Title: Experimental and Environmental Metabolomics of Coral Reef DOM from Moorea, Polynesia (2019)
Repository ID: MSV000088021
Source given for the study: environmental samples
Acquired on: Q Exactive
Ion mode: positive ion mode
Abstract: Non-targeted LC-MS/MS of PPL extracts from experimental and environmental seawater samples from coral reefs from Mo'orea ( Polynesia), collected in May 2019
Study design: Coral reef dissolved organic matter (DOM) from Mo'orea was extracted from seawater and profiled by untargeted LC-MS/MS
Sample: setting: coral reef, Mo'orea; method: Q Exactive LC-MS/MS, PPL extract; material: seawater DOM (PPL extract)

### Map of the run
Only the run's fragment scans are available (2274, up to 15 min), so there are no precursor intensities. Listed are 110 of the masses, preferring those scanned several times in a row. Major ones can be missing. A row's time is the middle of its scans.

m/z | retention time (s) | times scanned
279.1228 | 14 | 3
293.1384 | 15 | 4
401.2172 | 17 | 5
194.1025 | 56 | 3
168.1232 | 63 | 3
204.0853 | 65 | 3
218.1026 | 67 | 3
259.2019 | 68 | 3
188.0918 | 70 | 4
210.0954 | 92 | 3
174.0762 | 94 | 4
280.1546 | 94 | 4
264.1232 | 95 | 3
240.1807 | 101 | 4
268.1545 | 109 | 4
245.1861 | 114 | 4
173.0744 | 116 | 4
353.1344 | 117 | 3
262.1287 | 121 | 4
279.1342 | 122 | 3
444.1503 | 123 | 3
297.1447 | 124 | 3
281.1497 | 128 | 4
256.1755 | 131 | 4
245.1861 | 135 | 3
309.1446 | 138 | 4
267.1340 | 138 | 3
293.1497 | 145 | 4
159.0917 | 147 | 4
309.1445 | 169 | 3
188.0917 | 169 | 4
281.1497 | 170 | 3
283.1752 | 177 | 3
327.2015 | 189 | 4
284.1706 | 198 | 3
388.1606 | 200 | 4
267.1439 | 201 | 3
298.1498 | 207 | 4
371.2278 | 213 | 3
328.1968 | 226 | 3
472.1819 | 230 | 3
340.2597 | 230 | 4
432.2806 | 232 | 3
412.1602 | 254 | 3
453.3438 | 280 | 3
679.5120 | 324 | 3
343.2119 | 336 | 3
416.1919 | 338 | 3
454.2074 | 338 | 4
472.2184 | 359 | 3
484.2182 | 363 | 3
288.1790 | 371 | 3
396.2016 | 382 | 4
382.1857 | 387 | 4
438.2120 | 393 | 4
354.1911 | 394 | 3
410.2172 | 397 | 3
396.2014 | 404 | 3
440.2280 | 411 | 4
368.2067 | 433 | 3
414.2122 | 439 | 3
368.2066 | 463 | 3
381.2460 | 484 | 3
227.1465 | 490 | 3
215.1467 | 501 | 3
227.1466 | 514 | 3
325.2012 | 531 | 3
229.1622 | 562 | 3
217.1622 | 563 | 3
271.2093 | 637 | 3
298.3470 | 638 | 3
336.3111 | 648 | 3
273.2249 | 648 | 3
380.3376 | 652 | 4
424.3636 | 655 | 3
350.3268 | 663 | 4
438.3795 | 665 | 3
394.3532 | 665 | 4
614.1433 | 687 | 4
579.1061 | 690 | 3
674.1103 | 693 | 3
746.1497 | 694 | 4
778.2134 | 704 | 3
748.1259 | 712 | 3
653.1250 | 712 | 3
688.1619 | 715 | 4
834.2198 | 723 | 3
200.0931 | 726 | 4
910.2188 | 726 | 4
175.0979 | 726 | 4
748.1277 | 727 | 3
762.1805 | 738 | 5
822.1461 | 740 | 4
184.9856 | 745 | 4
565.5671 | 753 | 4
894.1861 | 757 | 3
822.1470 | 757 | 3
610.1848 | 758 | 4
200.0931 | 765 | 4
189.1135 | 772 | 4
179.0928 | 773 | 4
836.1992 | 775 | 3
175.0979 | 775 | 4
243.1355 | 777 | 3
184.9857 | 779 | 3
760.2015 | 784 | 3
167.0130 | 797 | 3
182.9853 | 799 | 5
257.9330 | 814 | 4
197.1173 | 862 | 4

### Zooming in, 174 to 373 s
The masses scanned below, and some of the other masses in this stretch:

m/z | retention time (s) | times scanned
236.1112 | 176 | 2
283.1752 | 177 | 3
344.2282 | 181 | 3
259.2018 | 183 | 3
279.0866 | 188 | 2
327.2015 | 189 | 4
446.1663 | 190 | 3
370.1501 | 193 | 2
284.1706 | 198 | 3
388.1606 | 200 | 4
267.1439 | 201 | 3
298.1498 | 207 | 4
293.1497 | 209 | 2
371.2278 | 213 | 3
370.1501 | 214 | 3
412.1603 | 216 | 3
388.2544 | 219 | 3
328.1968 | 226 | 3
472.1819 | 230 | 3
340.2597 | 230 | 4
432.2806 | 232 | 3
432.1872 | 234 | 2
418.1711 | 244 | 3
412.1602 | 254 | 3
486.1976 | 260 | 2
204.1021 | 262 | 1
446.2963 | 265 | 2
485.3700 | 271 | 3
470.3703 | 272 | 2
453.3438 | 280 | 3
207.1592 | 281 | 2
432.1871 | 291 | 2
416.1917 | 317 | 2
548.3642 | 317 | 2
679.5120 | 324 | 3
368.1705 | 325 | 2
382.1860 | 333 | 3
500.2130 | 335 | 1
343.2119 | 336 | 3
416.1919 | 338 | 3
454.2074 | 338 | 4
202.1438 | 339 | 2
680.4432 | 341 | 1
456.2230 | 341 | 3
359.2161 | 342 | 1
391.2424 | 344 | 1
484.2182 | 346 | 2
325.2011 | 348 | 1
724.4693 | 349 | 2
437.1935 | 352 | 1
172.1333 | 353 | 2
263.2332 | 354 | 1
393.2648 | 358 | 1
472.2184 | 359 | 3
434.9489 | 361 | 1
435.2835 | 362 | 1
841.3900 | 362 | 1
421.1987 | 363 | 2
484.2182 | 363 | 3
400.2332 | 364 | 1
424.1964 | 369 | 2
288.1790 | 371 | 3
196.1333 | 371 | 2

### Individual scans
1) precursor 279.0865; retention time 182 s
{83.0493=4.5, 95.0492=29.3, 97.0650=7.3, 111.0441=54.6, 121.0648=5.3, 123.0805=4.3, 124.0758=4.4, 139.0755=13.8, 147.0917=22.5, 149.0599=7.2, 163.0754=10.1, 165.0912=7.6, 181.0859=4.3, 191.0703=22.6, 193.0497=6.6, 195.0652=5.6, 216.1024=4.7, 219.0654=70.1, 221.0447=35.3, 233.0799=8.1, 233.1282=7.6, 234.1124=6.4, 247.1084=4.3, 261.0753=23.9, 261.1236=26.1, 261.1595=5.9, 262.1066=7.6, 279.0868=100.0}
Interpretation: Tentative composition C14H15O6+.
Fragment ions:
- 279.0868 precursor
- 261.0753 C14H13O5+ (H2O lost)
- 221.0447 C11H9O5+ (C3H6O lost)
- 219.0654 C12H11O4+ (C2H4O2 lost)
- 195.0652 C10H11O4+ (C4H4O2 lost)
- 193.0497 C10H9O4+ (C4H6O2 lost)
- 191.0703 C11H11O3+ (C3H4O3 lost)
- 181.0859 C10H13O3+ (C4H2O3 lost)
- 165.0912 C10H13O2+
- 163.0754 C10H11O2+
- 149.0599 C9H9O2+
- 139.0755 C8H11O2+
- 123.0805 C8H11O+
- 121.0648 C8H9O+
- 111.0441 C6H7O2+
- 97.0650 C6H9O+
- 95.0492 C6H7O+
- 83.0493 C5H7O+

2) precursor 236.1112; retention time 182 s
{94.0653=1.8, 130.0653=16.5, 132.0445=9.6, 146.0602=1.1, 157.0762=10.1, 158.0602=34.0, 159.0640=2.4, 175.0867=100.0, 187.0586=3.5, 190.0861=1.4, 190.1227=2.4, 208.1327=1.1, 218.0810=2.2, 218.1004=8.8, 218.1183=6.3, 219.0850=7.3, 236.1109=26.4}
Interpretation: C12H15N2O3+; most likely C12H14N2O3 as [M+H]+. No structure assigned. What was isolated is the M+1 isotope of that ion.

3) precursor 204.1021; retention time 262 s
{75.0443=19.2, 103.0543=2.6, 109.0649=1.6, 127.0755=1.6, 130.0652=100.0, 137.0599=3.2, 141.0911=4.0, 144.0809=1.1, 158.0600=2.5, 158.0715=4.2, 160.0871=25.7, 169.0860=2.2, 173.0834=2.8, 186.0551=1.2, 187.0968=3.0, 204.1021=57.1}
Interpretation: Composition C12H14NO2+; not identified further.
Fragment ions:
- 204.1021 precursor
- 130.0652 C9H8N+ (C3H6O2 lost)
- 75.0443 C3H7O2+

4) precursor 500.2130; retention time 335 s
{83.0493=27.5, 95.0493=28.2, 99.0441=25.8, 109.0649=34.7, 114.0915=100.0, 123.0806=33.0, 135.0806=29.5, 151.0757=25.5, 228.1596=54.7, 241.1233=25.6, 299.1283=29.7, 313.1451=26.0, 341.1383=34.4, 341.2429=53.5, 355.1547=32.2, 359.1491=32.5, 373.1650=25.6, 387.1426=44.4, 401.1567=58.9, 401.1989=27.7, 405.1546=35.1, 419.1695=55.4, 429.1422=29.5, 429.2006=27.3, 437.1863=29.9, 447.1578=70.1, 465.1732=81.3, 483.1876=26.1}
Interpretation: Composition C23H34NO11+; not identified further.
Fragment ions:
- 483.1876 C23H31O11+ (NH3 lost)
- 429.2006 C20H31NO9+•
- 419.1695 C22H27O8+
- 405.1546 C21H25O8+
- 387.1426 C21H23O7+
- 373.1650 C21H25O6+
- 359.1491 C20H23O6+
- 355.1547 C21H23O5+
- 341.1383 C20H21O5+
- 241.1233 C16H17O2+
- 228.1596 C12H22NO3+
- 151.0757 C9H11O2+
- 135.0806 C9H11O+
- 123.0806 C8H11O+
- 109.0649 C7H9O+
- 99.0441 C5H7O2+
- 95.0493 C6H7O+
- 83.0493 C5H7O+

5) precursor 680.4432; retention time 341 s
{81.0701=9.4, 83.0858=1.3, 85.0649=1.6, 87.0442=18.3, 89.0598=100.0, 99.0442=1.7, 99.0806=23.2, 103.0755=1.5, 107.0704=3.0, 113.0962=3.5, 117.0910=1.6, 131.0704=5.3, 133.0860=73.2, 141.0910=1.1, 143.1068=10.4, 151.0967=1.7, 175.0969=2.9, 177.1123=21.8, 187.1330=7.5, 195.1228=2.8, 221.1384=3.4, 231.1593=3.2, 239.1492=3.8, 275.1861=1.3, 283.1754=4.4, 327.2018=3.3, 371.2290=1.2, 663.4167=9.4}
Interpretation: Tentatively OCCOCCOCCOCCOCCOCCOCCCCOCCOCCOCCOCCOCCOCCOCCO or a related isomer (C30H62O15, [M+NH4]+). Class: Organooxygen compounds.
Fragment ions:
- 663.4167 C30H63O15+ (NH3 lost)
- 283.1754 C12H27O7+
- 187.1330 C10H19O3+
- 177.1123 C8H17O4+
- 143.1068 C8H15O2+
- 133.0860 C6H13O3+
- 131.0704 C6H11O3+
- 99.0806 C6H11O+
- 89.0598 C4H9O2+
- 87.0442 C4H7O2+
- 81.0701 C6H9+

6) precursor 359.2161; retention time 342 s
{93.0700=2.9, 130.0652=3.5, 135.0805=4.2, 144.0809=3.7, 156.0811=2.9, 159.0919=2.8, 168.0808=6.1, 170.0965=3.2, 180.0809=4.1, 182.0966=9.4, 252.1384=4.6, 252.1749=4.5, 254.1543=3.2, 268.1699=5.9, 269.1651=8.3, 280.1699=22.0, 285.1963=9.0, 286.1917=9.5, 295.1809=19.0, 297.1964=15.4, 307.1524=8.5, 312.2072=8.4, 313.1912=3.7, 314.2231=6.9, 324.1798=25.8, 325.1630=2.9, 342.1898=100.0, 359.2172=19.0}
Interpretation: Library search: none. Tentative formulas, best first: C21H31N2OS+ 0.65. If right, neutral C21H30N2OS, [M+H]+. Assuming C21H31N2OS+: fragments: 342.1898 C21H28NOS+, 297.1964 C19H25N2O+, 295.1809 C19H23N2O+, 285.1963 C18H25N2O+, 280.1699 C19H22NO+, 269.1651 C17H21N2O+, 268.1699 C18H22NO+, 252.1749 C18H22N+, 252.1384 C17H18NO+, 182.0966 C13H12N+, 180.0809 C13H10N+, 168.0808 C12H10N+, 135.0805 C9H11O+. Losses from the precursor: NH3 to 342.1898, H2O + NH3 to 324.1798.

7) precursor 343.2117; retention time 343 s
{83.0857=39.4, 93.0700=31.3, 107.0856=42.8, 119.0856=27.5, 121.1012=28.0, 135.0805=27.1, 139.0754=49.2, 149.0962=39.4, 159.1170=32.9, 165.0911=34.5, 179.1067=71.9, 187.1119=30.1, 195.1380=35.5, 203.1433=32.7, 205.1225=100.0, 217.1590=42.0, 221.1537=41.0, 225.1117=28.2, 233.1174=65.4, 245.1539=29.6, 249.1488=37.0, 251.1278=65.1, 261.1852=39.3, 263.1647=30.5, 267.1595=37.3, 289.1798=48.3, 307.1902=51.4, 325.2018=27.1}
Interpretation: C18H31O6+; most likely C18H30O6 as [M+H]+. No structure assigned.
Fragment ions:
- 325.2018 C18H29O5+ (H2O lost)
- 307.1902 C18H27O4+ (2 H2O lost)
- 289.1798 C18H25O3+ (3 H2O lost)
- 267.1595 C15H23O4+ (C3H8O2 lost)
- 263.1647 C16H23O3+
- 261.1852 C17H25O2+
- 249.1488 C15H21O3+
- 245.1539 C16H21O2+
- 225.1117 C12H17O4+
- 221.1537 C14H21O2+
- 217.1590 C15H21O+
- 195.1380 C12H19O2+
- 187.1119 C13H15O+
- 179.1067 C11H15O2+
- 165.0911 C10H13O2+
- 159.1170 C12H15+
- 149.0962 C10H13O+
- 139.0754 C8H11O2+
- 135.0805 C9H11O+
- 121.1012 C9H13+
- 119.0856 C9H11+
- 107.0856 C8H11+
- 93.0700 C7H9+
- 83.0857 C6H11+

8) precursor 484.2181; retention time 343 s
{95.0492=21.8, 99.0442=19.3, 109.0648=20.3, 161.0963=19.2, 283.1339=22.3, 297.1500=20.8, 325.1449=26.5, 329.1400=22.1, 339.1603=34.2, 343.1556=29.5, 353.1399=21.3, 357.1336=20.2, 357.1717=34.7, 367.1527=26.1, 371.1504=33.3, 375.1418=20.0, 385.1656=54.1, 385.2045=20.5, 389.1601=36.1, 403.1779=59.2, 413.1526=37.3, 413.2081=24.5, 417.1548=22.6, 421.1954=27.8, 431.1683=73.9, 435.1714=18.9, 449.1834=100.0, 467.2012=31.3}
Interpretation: Composition C23H34NO10+; not identified further.
Fragment ions:
- 421.1954 C18H31NO10+•
- 417.1548 C22H25O8+
- 389.1601 C21H25O7+
- 385.1656 C22H25O6+
- 371.1504 C21H23O6+
- 367.1527 C22H23O5+
- 357.1336 C20H21O6+
- 353.1399 C21H21O5+
- 343.1556 C20H23O5+
- 339.1603 C21H23O4+
- 325.1449 C20H21O4+
- 161.0963 C11H13O+
- 109.0648 C7H9O+
- 99.0442 C5H7O2+
- 95.0492 C6H7O+

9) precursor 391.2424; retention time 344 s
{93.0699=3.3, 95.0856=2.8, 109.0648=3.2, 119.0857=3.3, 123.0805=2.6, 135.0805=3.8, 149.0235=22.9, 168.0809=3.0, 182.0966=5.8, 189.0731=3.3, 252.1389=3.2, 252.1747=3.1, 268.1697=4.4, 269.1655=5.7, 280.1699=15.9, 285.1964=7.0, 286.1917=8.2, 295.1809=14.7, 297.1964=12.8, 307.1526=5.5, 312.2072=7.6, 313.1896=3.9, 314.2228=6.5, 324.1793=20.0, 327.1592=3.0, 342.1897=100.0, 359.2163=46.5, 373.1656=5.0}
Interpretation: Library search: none. Tentative formulas, best first: C22H35N2O2S+ 0.09. Losses from the precursor: CH4O to 359.2163.

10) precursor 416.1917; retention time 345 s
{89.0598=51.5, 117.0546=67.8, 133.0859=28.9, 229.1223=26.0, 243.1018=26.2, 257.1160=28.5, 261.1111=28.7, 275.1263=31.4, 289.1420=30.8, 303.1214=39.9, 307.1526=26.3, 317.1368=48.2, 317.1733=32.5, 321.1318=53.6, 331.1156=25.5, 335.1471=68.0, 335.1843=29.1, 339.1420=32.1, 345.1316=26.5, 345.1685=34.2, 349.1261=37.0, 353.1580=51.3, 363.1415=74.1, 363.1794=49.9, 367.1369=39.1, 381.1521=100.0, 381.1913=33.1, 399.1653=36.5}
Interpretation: Composition C19H30NO9+; not identified further. This scan alone may not settle the call.

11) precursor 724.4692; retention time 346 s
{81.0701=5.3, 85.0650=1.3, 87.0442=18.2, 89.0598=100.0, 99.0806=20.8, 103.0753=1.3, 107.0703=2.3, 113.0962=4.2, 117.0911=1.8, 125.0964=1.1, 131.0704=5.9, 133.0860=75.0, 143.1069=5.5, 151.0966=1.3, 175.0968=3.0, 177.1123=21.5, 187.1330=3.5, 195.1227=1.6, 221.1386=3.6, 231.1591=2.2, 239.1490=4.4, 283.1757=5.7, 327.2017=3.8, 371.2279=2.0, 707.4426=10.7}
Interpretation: C32H70NO16+; most likely C32H66O16 as [M+NH4]+. No structure assigned. Class: Organooxygen compounds.
Fragment ions:
- 707.4426 C32H67O16+ (NH3 lost)
- 283.1757 C12H27O7+
- 239.1490 C10H23O6+
- 177.1123 C8H17O4+
- 143.1069 C8H15O2+
- 133.0860 C6H13O3+
- 131.0704 C6H11O3+
- 113.0962 C7H13O+
- 99.0806 C6H11O+
- 89.0598 C4H9O2+
- 87.0442 C4H7O2+
- 81.0701 C6H9+

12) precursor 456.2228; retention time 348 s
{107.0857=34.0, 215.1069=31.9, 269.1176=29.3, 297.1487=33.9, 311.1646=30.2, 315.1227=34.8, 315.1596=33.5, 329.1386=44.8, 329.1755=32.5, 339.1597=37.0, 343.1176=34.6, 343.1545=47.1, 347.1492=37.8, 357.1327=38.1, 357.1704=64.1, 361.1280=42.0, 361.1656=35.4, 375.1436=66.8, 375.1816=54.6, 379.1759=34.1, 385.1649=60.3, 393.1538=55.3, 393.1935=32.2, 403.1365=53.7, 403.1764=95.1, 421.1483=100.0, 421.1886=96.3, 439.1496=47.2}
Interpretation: C22H34NO9+; most likely C22H30O9 as [M+NH4]+. No structure assigned.
Fragment ions:
- 403.1764 C22H27O7+ (2 H2O + NH3 lost)
- 393.1538 C20H25O8+
- 385.1649 C22H25O6+
- 379.1759 C20H27O7+ (C2H7NO2 lost)
- 375.1816 C21H27O6+
- 375.1436 C20H23O7+
- 361.1656 C20H25O6+
- 361.1280 C19H21O7+
- 357.1704 C21H25O5+
- 357.1327 C20H21O6+
- 347.1492 C19H23O6+
- 343.1545 C20H23O5+
- 343.1176 C19H19O6+
- 339.1597 C21H23O4+
- 329.1755 C20H25O4+
- 329.1386 C19H21O5+
- 315.1596 C19H23O4+
- 311.1646 C20H23O3+
- 297.1487 C19H21O3+
- 215.1069 C14H15O2+
- 107.0857 C8H11+

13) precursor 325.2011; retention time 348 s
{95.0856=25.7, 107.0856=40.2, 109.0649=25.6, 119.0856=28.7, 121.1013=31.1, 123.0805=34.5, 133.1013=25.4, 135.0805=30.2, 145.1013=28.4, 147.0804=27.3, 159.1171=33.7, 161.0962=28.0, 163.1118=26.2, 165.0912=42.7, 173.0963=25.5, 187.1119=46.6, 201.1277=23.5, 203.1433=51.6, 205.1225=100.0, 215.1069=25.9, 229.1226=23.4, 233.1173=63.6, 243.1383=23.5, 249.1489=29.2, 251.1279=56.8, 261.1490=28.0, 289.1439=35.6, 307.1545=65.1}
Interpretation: C18H29O5+; most likely C18H28O5 as [M+H]+. No structure assigned.
Fragment ions:
- 261.1490 C16H21O3+
- 251.1279 C14H19O4+ (C4H10O lost)
- 249.1489 C15H21O3+ (C3H8O2 lost)
- 243.1383 C16H19O2+
- 229.1226 C15H17O2+
- 205.1225 C13H17O2+
- 203.1433 C14H19O+
- 173.0963 C12H13O+
- 165.0912 C10H13O2+
- 163.1118 C11H15O+
- 161.0962 C11H13O+
- 159.1171 C12H15+
- 147.0804 C10H11O+
- 145.1013 C11H13+
- 135.0805 C9H11O+
- 133.1013 C10H13+
- 123.0805 C8H11O+
- 121.1013 C9H13+
- 119.0856 C9H11+
- 109.0649 C7H9O+
- 107.0856 C8H11+
- 95.0856 C7H11+

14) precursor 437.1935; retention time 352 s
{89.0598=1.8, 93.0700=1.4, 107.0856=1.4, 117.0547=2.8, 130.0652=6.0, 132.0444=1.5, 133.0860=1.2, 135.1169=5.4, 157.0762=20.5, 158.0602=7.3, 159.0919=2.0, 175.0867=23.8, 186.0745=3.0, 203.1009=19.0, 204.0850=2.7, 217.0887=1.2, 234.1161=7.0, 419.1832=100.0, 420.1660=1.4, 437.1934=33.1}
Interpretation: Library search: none. Tentative formulas, best first: C22H25N6O4+ 0.70. If right, neutral C22H24N6O4, [M+H]+. Assuming C22H25N6O4+: assigned ions: 419.1832 C22H23N6O3+, 175.0867 C10H11N2O+, 158.0602 C10H8NO+, 157.0762 C10H9N2+, 135.1169 C10H15+, 130.0652 C9H8N+. Losses from the precursor: H2O to 419.1832.

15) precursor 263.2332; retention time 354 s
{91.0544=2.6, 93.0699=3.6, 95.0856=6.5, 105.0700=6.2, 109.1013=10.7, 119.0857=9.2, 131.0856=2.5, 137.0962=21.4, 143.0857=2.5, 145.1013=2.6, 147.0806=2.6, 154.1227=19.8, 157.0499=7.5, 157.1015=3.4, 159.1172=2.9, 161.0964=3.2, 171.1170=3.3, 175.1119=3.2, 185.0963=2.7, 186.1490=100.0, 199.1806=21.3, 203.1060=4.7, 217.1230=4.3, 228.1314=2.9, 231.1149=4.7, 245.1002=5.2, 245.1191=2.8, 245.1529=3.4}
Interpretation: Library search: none. Tentative formulas, best first: C13H31N2O3+ 0.14.

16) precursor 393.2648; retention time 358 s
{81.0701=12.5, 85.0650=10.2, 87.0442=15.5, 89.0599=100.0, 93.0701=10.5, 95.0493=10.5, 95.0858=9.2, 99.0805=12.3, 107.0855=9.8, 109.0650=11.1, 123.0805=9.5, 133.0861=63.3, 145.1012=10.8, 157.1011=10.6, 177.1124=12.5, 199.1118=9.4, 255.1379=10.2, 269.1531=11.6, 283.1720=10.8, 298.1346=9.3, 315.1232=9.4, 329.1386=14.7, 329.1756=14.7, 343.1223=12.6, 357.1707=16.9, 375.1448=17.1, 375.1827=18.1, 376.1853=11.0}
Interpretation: Tentative composition C23H37O5+.
Fragment ions:
- 199.1118 C14H15O+
- 157.1011 C12H13+
- 145.1012 C11H13+
- 123.0805 C8H11O+
- 109.0650 C7H9O+
- 107.0855 C8H11+
- 99.0805 C6H11O+
- 95.0858 C7H11+
- 95.0493 C6H7O+
- 93.0701 C7H9+
- 87.0442 C4H7O2+
- 85.0650 C5H9O+
- 81.0701 C6H9+

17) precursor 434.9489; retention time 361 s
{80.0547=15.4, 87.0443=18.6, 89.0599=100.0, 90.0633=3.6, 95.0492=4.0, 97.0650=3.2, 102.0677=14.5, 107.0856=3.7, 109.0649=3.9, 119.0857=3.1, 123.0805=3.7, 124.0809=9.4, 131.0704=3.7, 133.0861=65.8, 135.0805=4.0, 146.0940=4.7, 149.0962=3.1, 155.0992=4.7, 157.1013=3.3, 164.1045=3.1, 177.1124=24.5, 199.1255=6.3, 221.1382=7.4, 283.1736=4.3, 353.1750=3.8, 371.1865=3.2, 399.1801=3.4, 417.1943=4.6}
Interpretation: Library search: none. No confident formula. Fragments with one fitting formula: 133.0861 C6H13O3+, 89.0599 C4H9O2+, 87.0443 C4H7O2+. Possible markers: 133.0861 (polyethylene glycol unit), 89.0599 (polyethylene glycol unit).

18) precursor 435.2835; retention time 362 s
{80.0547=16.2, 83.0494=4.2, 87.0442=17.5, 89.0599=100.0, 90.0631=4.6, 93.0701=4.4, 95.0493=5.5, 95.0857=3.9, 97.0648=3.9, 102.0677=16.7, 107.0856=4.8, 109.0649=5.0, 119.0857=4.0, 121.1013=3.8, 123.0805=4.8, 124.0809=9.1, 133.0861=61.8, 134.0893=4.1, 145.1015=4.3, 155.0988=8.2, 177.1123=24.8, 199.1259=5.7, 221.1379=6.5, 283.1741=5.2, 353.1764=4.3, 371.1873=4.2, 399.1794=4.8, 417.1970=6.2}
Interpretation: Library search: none. No confident formula. Fragments with one fitting formula: 133.0861 C6H13O3+, 95.0493 C6H7O+, 89.0599 C4H9O2+, 87.0442 C4H7O2+. Possible markers: 133.0861 (polyethylene glycol unit), 89.0599 (polyethylene glycol unit).

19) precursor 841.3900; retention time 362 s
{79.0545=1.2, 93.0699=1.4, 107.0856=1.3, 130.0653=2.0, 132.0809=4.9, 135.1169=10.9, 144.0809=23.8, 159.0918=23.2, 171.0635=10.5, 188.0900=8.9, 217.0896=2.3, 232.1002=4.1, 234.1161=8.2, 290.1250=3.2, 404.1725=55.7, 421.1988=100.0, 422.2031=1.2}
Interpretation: The ion at 421.1988 would be the monomer if this is a proton-bound dimer. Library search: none. No confident formula. Fragments with one fitting formula: 159.0918 C10H11N2+, 144.0809 C10H10N+, 135.1169 C10H15+. Possible markers: 159.0918 (tryptophan immonium).

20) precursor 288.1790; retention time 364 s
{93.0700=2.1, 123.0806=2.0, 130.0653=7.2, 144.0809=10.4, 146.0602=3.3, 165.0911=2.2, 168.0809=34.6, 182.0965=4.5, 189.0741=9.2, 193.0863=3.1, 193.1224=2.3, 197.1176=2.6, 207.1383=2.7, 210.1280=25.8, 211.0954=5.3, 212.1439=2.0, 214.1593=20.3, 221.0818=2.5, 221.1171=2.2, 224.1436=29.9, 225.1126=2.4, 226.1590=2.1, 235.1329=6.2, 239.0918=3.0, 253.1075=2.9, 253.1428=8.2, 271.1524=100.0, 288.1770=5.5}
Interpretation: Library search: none. Tentative formulas, best first: C18H26NS+ 0.19. Losses from the precursor: NH3 to 271.1524. Fragments with one fitting formula: 144.0809 C10H10N+, 130.0653 C9H8N+.

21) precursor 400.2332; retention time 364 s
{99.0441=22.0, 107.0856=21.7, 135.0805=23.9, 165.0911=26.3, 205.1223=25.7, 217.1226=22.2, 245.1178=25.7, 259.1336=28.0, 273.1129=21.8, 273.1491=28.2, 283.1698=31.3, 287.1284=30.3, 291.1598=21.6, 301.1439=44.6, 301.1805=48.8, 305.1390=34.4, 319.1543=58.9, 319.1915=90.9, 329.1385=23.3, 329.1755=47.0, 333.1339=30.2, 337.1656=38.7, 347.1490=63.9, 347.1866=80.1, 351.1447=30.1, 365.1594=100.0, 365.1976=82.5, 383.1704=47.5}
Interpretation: C20H34NO7+; most likely C20H30O7 as [M+NH4]+. No structure assigned.
Fragment ions:
- 365.1976 C20H29O6+ (H2O + NH3 lost)
- 347.1866 C20H27O5+ (2 H2O + NH3 lost)
- 337.1656 C18H25O6+
- 329.1755 C20H25O4+
- 319.1915 C19H27O4+
- 319.1543 C18H23O5+
- 305.1390 C17H21O5+
- 301.1805 C19H25O3+
- 301.1439 C18H21O4+
- 291.1598 C17H23O4+
- 287.1284 C17H19O4+
- 283.1698 C19H23O2+
- 273.1491 C17H21O3+
- 217.1226 C14H17O2+
- 205.1223 C13H17O2+
- 165.0911 C10H13O2+
- 135.0805 C9H11O+
- 107.0856 C8H11+
- 99.0441 C5H7O2+

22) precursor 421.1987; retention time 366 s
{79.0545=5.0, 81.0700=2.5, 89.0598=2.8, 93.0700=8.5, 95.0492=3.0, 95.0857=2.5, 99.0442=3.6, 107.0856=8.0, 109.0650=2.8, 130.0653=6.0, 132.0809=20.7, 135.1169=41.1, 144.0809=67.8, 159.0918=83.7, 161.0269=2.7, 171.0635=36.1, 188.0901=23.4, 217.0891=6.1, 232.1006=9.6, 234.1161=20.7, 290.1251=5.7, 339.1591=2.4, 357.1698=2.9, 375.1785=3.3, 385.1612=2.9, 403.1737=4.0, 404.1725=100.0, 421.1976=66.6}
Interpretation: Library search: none. Tentative formulas, best first: C22H25N6O3+ 0.50. If right, neutral C22H24N6O3, [M+H]+. Assuming C22H25N6O3+: fragments: 404.1725 C22H22N5O3+, 290.1251 C13H16N5O3+, 159.0918 C10H11N2+, 144.0809 C10H10N+, 135.1169 C10H15+, 132.0809 C9H10N+, 130.0653 C9H8N+, 107.0856 C8H11+, 93.0700 C7H9+, 79.0545 C6H7+. Losses from the precursor: NH3 to 404.1725.

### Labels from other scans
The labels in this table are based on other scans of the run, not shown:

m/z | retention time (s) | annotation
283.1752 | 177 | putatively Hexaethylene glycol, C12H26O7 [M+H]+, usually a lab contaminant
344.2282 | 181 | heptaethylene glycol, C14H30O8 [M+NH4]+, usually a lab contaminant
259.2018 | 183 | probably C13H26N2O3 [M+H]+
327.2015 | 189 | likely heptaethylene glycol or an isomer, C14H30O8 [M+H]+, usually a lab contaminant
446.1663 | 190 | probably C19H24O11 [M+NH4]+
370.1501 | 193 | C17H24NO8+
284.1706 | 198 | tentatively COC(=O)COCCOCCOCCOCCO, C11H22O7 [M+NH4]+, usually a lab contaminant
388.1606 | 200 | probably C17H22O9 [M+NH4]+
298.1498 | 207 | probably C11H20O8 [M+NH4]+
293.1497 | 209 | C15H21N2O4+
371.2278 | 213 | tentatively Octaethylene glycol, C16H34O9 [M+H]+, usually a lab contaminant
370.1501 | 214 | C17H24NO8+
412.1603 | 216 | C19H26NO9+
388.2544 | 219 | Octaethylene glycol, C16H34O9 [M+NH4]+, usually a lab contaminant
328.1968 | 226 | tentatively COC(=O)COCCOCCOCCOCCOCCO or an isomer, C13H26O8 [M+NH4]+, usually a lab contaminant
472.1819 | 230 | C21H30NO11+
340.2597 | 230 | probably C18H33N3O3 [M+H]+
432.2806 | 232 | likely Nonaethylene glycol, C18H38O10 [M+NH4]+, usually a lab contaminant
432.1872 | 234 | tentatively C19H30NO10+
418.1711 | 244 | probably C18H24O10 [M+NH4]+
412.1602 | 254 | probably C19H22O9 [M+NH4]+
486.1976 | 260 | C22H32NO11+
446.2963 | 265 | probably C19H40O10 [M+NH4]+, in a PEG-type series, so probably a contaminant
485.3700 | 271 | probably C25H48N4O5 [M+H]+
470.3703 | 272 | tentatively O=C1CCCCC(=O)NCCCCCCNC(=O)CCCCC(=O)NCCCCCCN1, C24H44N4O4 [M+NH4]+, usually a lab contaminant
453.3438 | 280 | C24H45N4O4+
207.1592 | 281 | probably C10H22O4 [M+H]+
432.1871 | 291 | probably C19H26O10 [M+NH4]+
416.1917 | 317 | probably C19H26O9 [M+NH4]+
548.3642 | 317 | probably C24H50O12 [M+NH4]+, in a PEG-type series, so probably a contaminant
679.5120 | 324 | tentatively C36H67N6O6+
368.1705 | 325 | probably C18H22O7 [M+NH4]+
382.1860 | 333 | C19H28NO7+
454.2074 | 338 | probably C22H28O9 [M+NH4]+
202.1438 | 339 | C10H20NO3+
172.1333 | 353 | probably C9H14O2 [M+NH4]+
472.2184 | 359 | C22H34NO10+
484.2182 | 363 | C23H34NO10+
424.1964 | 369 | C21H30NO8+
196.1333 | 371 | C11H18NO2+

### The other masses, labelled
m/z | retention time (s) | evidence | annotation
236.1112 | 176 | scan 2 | perhaps an isotope peak of C12H15N2O3+
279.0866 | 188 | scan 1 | tentatively C14H15O6+
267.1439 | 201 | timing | probably [M+H]+ of the molecule that gives 284.1706 (tentatively COC(=O)COCCOCCOCCOCCO), usually a lab contaminant
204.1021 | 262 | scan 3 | C12H14NO2+
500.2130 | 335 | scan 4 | C23H34NO11+
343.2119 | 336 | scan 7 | probably C18H30O6 [M+H]+
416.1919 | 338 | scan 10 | probably C19H30NO9+
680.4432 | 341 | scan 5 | tentatively OCCOCCOCCOCCOCCOCCOCCCCOCCOCCOCCOCCOCCOCCOCCO or an isomer, C30H62O15 [M+NH4]+, usually a lab contaminant
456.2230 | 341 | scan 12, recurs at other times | probably C22H30O9 [M+NH4]+ (perhaps background, or a peak's tail)
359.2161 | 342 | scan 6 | unknown
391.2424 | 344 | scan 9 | unknown
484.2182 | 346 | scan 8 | C23H34NO10+
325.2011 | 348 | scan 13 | probably C18H28O5 [M+H]+
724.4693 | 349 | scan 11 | probably C32H66O16 [M+NH4]+, in a PEG-type series, so probably a contaminant
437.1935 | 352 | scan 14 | unknown
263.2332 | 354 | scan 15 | unknown
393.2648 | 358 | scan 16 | tentatively C23H37O5+
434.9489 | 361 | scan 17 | unknown
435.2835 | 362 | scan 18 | unknown
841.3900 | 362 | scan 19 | unknown
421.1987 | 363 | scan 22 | unknown
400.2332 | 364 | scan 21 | probably C20H30O7 [M+NH4]+
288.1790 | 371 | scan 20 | unknown

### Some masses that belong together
- At 198 s, 2 masses probably come from one molecule, tentatively COC(=O)COCCOCCOCCOCCO (C11H22O7), usually a lab contaminant: 284.1706 [M+NH4]+ and 267.1439 [M+H]+.